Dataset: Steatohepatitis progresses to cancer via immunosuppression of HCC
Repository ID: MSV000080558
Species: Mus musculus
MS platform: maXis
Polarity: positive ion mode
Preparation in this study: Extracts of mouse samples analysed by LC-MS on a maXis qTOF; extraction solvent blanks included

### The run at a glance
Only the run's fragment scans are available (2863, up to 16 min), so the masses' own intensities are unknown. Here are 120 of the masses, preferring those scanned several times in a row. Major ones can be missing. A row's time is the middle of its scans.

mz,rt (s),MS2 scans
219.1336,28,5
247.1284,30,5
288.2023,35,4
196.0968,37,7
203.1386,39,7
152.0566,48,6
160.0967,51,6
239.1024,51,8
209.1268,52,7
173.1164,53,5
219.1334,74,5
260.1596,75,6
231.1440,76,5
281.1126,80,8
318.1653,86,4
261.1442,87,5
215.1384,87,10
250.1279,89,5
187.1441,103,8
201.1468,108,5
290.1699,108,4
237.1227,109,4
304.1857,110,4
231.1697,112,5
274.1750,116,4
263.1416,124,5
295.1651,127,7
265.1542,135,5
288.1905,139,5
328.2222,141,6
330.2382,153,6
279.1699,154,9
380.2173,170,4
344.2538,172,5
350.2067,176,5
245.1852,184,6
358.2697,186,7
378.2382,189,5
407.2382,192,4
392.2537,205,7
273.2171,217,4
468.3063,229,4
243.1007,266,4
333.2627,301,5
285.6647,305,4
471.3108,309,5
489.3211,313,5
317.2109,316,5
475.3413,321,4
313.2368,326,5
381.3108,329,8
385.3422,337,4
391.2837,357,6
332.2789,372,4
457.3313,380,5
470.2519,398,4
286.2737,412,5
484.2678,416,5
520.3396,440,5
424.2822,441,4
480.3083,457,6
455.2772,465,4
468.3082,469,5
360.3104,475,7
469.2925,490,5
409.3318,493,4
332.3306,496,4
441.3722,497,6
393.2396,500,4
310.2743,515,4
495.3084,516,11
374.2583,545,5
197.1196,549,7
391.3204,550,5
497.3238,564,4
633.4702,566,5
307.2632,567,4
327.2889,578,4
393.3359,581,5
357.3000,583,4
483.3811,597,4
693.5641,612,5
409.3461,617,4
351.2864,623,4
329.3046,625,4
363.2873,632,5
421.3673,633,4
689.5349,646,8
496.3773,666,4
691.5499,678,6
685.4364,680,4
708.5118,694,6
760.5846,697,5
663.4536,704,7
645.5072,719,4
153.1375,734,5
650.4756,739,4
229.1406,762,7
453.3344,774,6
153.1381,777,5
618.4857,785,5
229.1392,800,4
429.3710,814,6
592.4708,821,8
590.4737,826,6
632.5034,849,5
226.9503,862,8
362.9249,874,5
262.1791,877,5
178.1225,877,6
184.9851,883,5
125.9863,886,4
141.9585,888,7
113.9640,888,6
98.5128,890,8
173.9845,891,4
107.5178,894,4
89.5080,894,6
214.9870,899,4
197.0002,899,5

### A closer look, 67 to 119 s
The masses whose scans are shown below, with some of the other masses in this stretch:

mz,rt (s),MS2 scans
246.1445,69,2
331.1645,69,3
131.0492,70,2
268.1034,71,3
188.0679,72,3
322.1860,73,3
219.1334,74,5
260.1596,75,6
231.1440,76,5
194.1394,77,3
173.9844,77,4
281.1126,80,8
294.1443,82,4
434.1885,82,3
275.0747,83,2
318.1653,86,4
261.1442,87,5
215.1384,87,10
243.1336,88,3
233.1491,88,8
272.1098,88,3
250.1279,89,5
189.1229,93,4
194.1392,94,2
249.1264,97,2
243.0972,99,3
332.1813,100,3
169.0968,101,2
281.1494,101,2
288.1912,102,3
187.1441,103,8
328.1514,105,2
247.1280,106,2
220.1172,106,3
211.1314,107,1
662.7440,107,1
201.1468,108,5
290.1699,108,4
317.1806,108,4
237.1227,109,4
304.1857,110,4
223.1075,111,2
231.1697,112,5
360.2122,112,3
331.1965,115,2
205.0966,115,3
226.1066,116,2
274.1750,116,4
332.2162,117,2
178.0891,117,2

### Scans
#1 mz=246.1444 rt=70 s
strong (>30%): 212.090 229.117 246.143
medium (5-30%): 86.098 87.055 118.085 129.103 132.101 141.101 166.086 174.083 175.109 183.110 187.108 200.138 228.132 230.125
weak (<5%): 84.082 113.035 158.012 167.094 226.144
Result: Ion C10H20N3O4+, likely [M+H]+ of C10H19N3O4; structure open. Confidence 0.97. Likely class: Carboxylic acids and derivatives.
Fragment ions:
- 87.055 C3H7N2O+
- 113.035 C4H5N2O2+
- 118.085 C5H12NO2+
- 132.101 C6H14NO2+
- 166.086 C9H12NO2+
- 175.109 C10H13N3+•
- 187.108 C8H15N2O3+
- 200.138 C9H18N3O2+
- 229.117 C10H17N2O4+
- 246.143 C10H20N3O4+ precursor
Structure candidates for C10H19N3O4 [M+H]+, most likely first:
- Asparaginyl-Isoleucine, CCC(C)C(NC(=O)C(N)CC(N)=O)C(=O)O, p=0.11
- Asn-Leu, CC(C)CC(NC(=O)C(N)CC(N)=O)C(=O)O, p=0.04
- other, p=0.85

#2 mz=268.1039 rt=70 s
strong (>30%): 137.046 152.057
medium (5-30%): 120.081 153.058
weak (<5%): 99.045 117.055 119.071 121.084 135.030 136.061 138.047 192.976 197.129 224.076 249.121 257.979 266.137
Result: Ion C10H14N5O4+, likely [M+H]+ of C10H13N5O4; structure open. Confidence 0.96.
Fragment ions:
- 120.081 C8H10N+
- 136.061 C5H6N5+
- 137.046 C5H5N4O+
- 152.057 C5H6N5O+

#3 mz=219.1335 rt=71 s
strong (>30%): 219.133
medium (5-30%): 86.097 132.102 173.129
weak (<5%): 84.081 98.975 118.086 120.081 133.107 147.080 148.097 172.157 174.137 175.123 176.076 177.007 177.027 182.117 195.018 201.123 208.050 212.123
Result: Ion C9H19N2O4+, likely [M+H]+ of C9H18N2O4; structure open. Confidence 0.96. Likely class: Carboxylic acids and derivatives.
Fragment ions:
- 84.081 C5H10N+
- 86.097 C5H12N+
- 118.086 C5H12NO2+
- 132.102 C6H14NO2+
- 148.097 C6H14NO3+
- 201.123 C9H17N2O3+
- 219.133 C9H19N2O4+ precursor
Structure candidates for C9H18N2O4 [M+H]+, most likely first:
- Serylleucine, CC(C)CC(NC(=O)C(N)CO)C(=O)O, p=0.33
- Ser-Ile, CCC(C)C(NC(=O)C(N)CO)C(=O)O, p=0.09
- other, p=0.58

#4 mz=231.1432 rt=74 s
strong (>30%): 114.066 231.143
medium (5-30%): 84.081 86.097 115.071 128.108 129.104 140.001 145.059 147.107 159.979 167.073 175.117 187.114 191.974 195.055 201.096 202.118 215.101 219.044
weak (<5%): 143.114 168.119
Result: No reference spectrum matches. No confident formula. By mass alone: 114.066 C4H8N3O+.

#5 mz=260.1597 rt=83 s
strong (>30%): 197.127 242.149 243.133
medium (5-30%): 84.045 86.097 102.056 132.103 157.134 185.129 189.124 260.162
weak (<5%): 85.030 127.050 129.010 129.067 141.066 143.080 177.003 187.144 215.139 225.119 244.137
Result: Ion C11H22N3O4+, likely [M+H]+ of C11H21N3O4; structure open. Confidence 0.97. Likely class: Carboxylic acids and derivatives.
Fragment ions:
- 84.045 C4H6NO+
- 86.097 C5H12N+
- 185.129 C9H17N2O2+
- 197.127 C10H17N2O2+
- 242.149 C11H20N3O3+
- 243.133 C11H19N2O4+
- 260.162 C11H22N3O4+ precursor

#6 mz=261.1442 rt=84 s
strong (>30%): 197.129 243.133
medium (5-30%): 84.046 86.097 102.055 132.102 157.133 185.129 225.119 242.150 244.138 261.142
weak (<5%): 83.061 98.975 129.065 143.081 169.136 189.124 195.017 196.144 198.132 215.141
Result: Ion C11H21N2O5+, likely [M+H]+ of C11H20N2O5; structure open. Confidence 0.97. Likely class: Carboxylic acids and derivatives.
Fragment ions:
- 86.097 C5H12N+
- 102.055 C4H8NO2+
- 132.102 C6H14NO2+
- 157.133 C8H17N2O+
- 185.129 C9H17N2O2+
- 197.129 C10H17N2O2+
- 243.133 C11H19N2O4+
- 261.142 C11H21N2O5+ precursor
Structure candidates for C11H20N2O5 [M+H]+, most likely first:
- Glu-Leu, CC(C)CC(NC(=O)C(N)CCC(=O)O)C(=O)O, p=0.17
- glutamylisoleucine, CCC(C)C(NC(=O)C(N)CCC(=O)O)C(=O)O, p=0.14
- gamma-Glutamylleucine, CC(C)CC(NC(=O)CCC(N)C(=O)O)C(=O)O, p=0.05
- other, p=0.64

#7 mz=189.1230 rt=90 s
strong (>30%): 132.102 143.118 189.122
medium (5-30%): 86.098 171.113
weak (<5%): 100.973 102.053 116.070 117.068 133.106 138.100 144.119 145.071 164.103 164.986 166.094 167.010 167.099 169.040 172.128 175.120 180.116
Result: Gly-Leu, C8H16N2O3, [M+H]+, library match (level 2). SMILES CC(C)CC(NC(=O)CN)C(=O)O Regioisomers cannot be ruled out by MS2. Compound class: Organic acids and derivatives > Carboxylic acids and derivatives.
Fragment ions:
- 132.102 C6H14NO2+
- 143.118 C7H15N2O+
- 171.113 C8H15N2O2+
- 189.122 C8H17N2O3+ precursor

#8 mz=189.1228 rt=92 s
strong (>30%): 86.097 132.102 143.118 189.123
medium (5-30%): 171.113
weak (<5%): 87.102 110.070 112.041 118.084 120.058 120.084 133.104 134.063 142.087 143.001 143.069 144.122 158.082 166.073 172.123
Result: Composition C8H17N2O3+; not identified further. Confidence 1.00. Likely class: Carboxylic acids and derivatives.
Fragment ions:
- 86.097 C5H12N+
- 132.102 C6H14NO2+
- 143.118 C7H15N2O+
- 171.113 C8H15N2O2+
- 189.123 C8H17N2O3+ precursor

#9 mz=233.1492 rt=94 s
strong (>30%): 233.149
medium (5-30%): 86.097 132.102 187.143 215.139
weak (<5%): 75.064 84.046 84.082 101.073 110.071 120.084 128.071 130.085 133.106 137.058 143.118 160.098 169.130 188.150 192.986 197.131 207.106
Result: Ion C10H21N2O4+, likely [M+H]+ of C10H20N2O4; structure open. Confidence 0.95. Likely class: Carboxylic acids and derivatives.
Fragment ions:
- 86.097 C5H12N+
- 128.071 C6H10NO2+
- 130.085 C6H12NO2+
- 132.102 C6H14NO2+
- 143.118 C7H15N2O+
- 187.143 C9H19N2O2+
- 215.139 C10H19N2O3+
- 233.149 C10H21N2O4+ precursor
Structure candidates for C10H20N2O4 [M+H]+, most likely first:
- Threonylleucine, CC(C)CC(NC(=O)C(N)C(C)O)C(=O)O, p=0.06
- Thr-Ile, CCC(C)C(NC(=O)C(N)C(C)O)C(=O)O, p=0.04
- other, p=0.90

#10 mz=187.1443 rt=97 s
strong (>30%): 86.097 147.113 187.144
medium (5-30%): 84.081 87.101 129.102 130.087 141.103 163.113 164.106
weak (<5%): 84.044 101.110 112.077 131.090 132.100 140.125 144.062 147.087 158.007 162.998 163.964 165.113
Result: Composition C9H19N2O2+; not identified further. Confidence 0.97.
Fragment ions:
- 84.081 C5H10N+
- 86.097 C5H12N+
- 129.102 C6H13N2O+
- 130.087 C6H12NO2+
- 147.113 C6H15N2O2+
- 187.144 C9H19N2O2+ precursor

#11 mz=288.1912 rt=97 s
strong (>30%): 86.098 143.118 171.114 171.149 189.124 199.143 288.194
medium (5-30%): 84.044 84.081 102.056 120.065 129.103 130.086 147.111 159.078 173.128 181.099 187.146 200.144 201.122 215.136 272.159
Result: Composition C13H26N3O4+; not identified further. Confidence 0.90.
Fragment ions:
- 84.044 C4H6NO+
- 84.081 C5H10N+
- 120.065 C4H10NO3+
- 130.086 C6H12NO2+
- 143.118 C7H15N2O+
- 171.149 C9H19N2O+
- 173.128 C8H17N2O2+
- 189.124 C8H17N2O3+
- 199.143 C10H19N2O2+
- 201.122 C9H17N2O3+
- 272.159 C12H22N3O4+
- 288.194 C13H26N3O4+ precursor
Structure candidates for C13H25N3O4 [M+H]+, most likely first:
- Gly-Ile-Val, CCC(C)C(NC(=O)CN)C(=O)NC(C(=O)O)C(C)C, p=0.14
- Gly-Leu-Val, CC(C)CC(NC(=O)CN)C(=O)NC(C(=O)O)C(C)C, p=0.12
- other, p=0.74

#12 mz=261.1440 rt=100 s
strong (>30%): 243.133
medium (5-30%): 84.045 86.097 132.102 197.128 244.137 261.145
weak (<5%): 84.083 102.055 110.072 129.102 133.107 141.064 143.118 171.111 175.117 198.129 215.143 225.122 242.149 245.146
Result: Composition C11H21N2O5+; not identified further. Confidence 1.00. Likely class: Carboxylic acids and derivatives.
Fragment ions:
- 102.055 C4H8NO2+
- 132.102 C6H14NO2+
- 143.118 C7H15N2O+
- 197.128 C10H17N2O2+
- 243.133 C11H19N2O4+
- 261.145 C11H21N2O5+ precursor

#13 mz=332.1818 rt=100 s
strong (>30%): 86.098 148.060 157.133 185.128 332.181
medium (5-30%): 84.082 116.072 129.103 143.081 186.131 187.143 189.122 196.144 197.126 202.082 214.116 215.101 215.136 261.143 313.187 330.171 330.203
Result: Ion C14H26N3O6+, likely [M+H]+ of C14H25N3O6; structure open. Confidence 0.94.
Fragment ions:
- 143.081 C6H11N2O2+
- 148.060 C5H10NO4+
- 157.133 C8H17N2O+
- 185.128 C9H17N2O2+
- 196.144 C10H18N3O+
- 202.082 C7H12N3O4+
- 261.143 C11H21N2O5+
- 332.181 C14H26N3O6+ precursor

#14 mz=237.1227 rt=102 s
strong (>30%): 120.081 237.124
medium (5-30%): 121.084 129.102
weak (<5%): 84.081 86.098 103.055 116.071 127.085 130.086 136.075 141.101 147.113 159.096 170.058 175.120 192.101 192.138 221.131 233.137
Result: Ion C12H17N2O3+, likely [M+H]+ of C12H16N2O3; structure open. Confidence 0.96.
Fragment ions:
- 120.081 C8H10N+
- 129.102 C6H13N2O+
- 237.124 C12H17N2O3+ precursor

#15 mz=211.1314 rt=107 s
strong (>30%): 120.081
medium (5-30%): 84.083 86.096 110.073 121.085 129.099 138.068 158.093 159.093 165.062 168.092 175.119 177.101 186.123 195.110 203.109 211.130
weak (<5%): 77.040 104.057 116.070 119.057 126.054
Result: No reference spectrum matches. No confident formula. By mass alone: 86.096 C5H12N+.

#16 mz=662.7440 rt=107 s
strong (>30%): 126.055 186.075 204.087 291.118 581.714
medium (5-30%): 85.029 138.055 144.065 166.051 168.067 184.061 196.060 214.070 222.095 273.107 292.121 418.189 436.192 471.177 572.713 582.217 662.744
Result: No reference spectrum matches. No confident formula. By mass alone: 144.065 C6H10NO3+, 138.055 C7H8NO2+, 126.055 C6H8NO2+, 85.029 C4H5O2+.

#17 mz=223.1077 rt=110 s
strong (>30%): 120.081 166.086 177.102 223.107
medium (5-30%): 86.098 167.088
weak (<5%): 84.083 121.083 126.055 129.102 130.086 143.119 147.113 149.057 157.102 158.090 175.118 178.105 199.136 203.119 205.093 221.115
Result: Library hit: Glycyl-L-phenylalanine; C11H14N2O3; [M+H]+; NCC(=O)NC(Cc1ccccc1)C(=O)O. Belongs to Carboxylic acids and derivatives.
Fragment ions:
- 120.081 C8H10N+ phenylalanine immonium
- 166.086 C9H12NO2+ (piece *NC(Cc1ccccc1)C(=O)O)
- 177.102 C10H13N2O+
- 223.107 C11H15N2O3+ precursor

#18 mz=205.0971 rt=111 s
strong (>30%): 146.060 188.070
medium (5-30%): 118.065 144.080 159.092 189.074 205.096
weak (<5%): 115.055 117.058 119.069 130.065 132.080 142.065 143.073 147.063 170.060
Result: [M+H]+ of Tryptophan (C11H12N2O2); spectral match. NC(Cc1c[nH]c2ccccc12)C(=O)O Alternative with the same formula: O=C(O)CNCc1c[nH]c2ccccc12.
Fragment ions:
- 115.055 C9H7+
- 118.065 C8H8N+
- 130.065 C9H8N+
- 132.080 C9H10N+
- 142.065 C10H8N+
- 144.080 C10H10N+
- 146.060 C9H8NO+
- 159.092 C10H11N2+
- 170.060 C11H8NO+
- 188.070 C11H10NO2+
- 205.096 C11H13N2O2+ precursor

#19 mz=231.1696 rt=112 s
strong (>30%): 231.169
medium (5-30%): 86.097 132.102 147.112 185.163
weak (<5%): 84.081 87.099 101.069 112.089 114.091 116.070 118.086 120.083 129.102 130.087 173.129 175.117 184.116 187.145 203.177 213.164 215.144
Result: Ion C11H23N2O3+, likely [M+H]+ of C11H22N2O3; structure open. Confidence 0.97. Likely class: Carboxylic acids and derivatives.
Fragment ions:
- 84.081 C5H10N+
- 86.097 C5H12N+
- 118.086 C5H12NO2+
- 129.102 C6H13N2O+
- 130.087 C6H12NO2+
- 132.102 C6H14NO2+
- 147.112 C6H15N2O2+
- 231.169 C11H23N2O3+ precursor

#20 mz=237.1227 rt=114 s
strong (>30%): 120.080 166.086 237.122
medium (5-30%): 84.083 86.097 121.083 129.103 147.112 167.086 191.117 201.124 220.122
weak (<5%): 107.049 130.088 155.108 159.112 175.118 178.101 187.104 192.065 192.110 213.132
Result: Ion C12H17N2O3+, likely [M+H]+ of C12H16N2O3; structure open. Confidence 0.96. Likely class: Carboxylic acids and derivatives.
Fragment ions:
- 86.097 C5H12N+
- 120.080 C8H10N+
- 129.103 C6H13N2O+
- 166.086 C9H12NO2+
- 191.117 C11H15N2O+
- 237.122 C12H17N2O3+ precursor
Structure candidates for C12H16N2O3 [M+H]+, most likely first:
- Ala-phe, CC(N)C(=O)NC(Cc1ccccc1)C(=O)O, p=0.26
- beta-Ala-Phe, NCCC(=O)NC(Cc1ccccc1)C(=O)O, p=0.05
- 2-[[2-(methylamino)acetyl]amino]-3-phenylpropanoic acid, CNCC(=O)NC(Cc1ccccc1)C(=O)O (in silico), p=0.03
- other, p=0.66

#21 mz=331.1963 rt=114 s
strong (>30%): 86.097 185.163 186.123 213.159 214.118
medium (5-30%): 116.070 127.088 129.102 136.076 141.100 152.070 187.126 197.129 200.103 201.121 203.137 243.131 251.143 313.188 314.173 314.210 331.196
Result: Ion C14H27N4O5+, likely [M+H]+ of C14H26N4O5; structure open. Confidence 0.97.
Fragment ions:
- 86.097 C5H12N+
- 116.070 C5H10NO2+
- 129.102 C6H13N2O+
- 136.076 C8H10NO+
- 152.070 C8H10NO2+
- 186.123 C8H16N3O2+
- 200.103 C8H14N3O3+
- 213.159 C11H21N2O2+
- 214.118 C9H16N3O3+
- 313.188 C14H25N4O4+
- 331.196 C14H27N4O5+ precursor

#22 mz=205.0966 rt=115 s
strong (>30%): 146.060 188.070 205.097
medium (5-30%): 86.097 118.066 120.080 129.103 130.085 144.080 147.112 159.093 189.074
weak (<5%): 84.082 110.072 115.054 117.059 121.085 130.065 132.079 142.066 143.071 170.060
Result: C11H12N2O2, [M+H]+: Tryptophan or an isomer (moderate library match). NC(Cc1c[nH]c2ccccc12)C(=O)O The spectrum does not separate it from O=C(O)CNCc1c[nH]c2ccccc12. (Organoheterocyclic compounds > Indoles and derivatives).
Fragment ions:
- 115.054 C9H7+
- 118.066 C8H8N+
- 130.065 C9H8N+
- 142.066 C10H8N+
- 144.080 C10H10N+
- 146.060 C9H8NO+
- 170.060 C11H8NO+
- 188.070 C11H10NO2+
- 205.097 C11H13N2O2+ precursor

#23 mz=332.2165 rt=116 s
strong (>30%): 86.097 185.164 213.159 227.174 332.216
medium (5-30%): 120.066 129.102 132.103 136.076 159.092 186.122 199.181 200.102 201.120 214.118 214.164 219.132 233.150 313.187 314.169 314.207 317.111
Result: Ion C15H30N3O5+, likely [M+H]+ of C15H29N3O5; structure open. Confidence 0.94.
Fragment ions:
- 86.097 C5H12N+
- 120.066 C4H10NO3+
- 129.102 C6H13N2O+
- 136.076 C8H10NO+
- 159.092 C10H11N2+
- 185.164 C10H21N2O+
- 199.181 C11H23N2O+
- 213.159 C11H21N2O2+
- 214.118 C9H16N3O3+
- 227.174 C12H23N2O2+
- 314.207 C15H28N3O4+
- 332.216 C15H30N3O5+ precursor
Structure candidates for C15H29N3O5 [M+H]+, most likely first:
- Ile-Val-Thr, CCC(C)C(N)C(=O)NC(C(=O)NC(C(=O)O)C(C)O)C(C)C, p=0.06
- Leu-Val-Thr, CC(C)CC(N)C(=O)NC(C(=O)NC(C(=O)O)C(C)O)C(C)C, p=0.06
- other, p=0.88

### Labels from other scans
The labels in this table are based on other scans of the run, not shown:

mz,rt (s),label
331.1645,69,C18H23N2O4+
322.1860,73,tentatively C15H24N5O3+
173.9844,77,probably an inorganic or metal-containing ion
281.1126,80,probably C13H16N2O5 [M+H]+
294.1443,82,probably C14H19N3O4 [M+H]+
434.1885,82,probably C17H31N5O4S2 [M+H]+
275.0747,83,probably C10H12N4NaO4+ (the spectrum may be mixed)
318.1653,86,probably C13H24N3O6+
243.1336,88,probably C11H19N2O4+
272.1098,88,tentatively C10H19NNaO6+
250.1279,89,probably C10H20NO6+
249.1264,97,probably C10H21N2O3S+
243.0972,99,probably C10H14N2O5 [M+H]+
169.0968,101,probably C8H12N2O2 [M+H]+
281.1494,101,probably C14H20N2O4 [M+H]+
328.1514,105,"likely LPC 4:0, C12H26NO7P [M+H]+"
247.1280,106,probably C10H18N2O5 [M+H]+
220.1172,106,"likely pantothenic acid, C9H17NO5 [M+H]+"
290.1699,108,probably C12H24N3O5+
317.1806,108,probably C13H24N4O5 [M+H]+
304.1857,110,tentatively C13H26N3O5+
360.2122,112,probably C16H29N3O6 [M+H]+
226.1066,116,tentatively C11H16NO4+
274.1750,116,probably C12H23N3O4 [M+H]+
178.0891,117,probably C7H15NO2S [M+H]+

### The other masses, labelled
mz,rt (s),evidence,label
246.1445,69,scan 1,probably C10H19N3O4 [M+H]+
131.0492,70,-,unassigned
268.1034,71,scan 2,probably C10H13N5O4 [M+H]+
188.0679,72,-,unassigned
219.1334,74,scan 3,probably C9H18N2O4 [M+H]+
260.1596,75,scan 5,probably C11H21N3O4 [M+H]+
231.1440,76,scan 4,unassigned
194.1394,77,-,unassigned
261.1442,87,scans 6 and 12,probably C11H20N2O5 [M+H]+
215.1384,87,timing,probably [M+H-H2O]+ of the molecule that gives 233.1491 (C10H20N2O4)
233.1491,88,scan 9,probably C10H20N2O4 [M+H]+
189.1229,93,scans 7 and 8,"putatively Gly-Leu or an isomer, C8H16N2O3 [M+H]+"
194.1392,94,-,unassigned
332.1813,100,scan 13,probably C14H25N3O6 [M+H]+
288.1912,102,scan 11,C13H26N3O4+
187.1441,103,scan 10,C9H19N2O2+
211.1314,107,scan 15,unassigned
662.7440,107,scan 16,unassigned
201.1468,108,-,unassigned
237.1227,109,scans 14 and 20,probably C12H16N2O3 [M+H]+
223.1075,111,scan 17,"putatively Glycyl-L-phenylalanine, C11H14N2O3 [M+H]+"
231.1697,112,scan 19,probably C11H22N2O3 [M+H]+
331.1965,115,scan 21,probably C14H26N4O5 [M+H]+
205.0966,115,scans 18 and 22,"putatively Tryptophan or an isomer, C11H12N2O2 [M+H]+"
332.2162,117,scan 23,probably C15H29N3O5 [M+H]+

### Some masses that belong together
- At 88 s, 2 masses probably come from one molecule, C10H20N2O4: 233.1491 [M+H]+ and 215.1384 [M+H-H2O]+.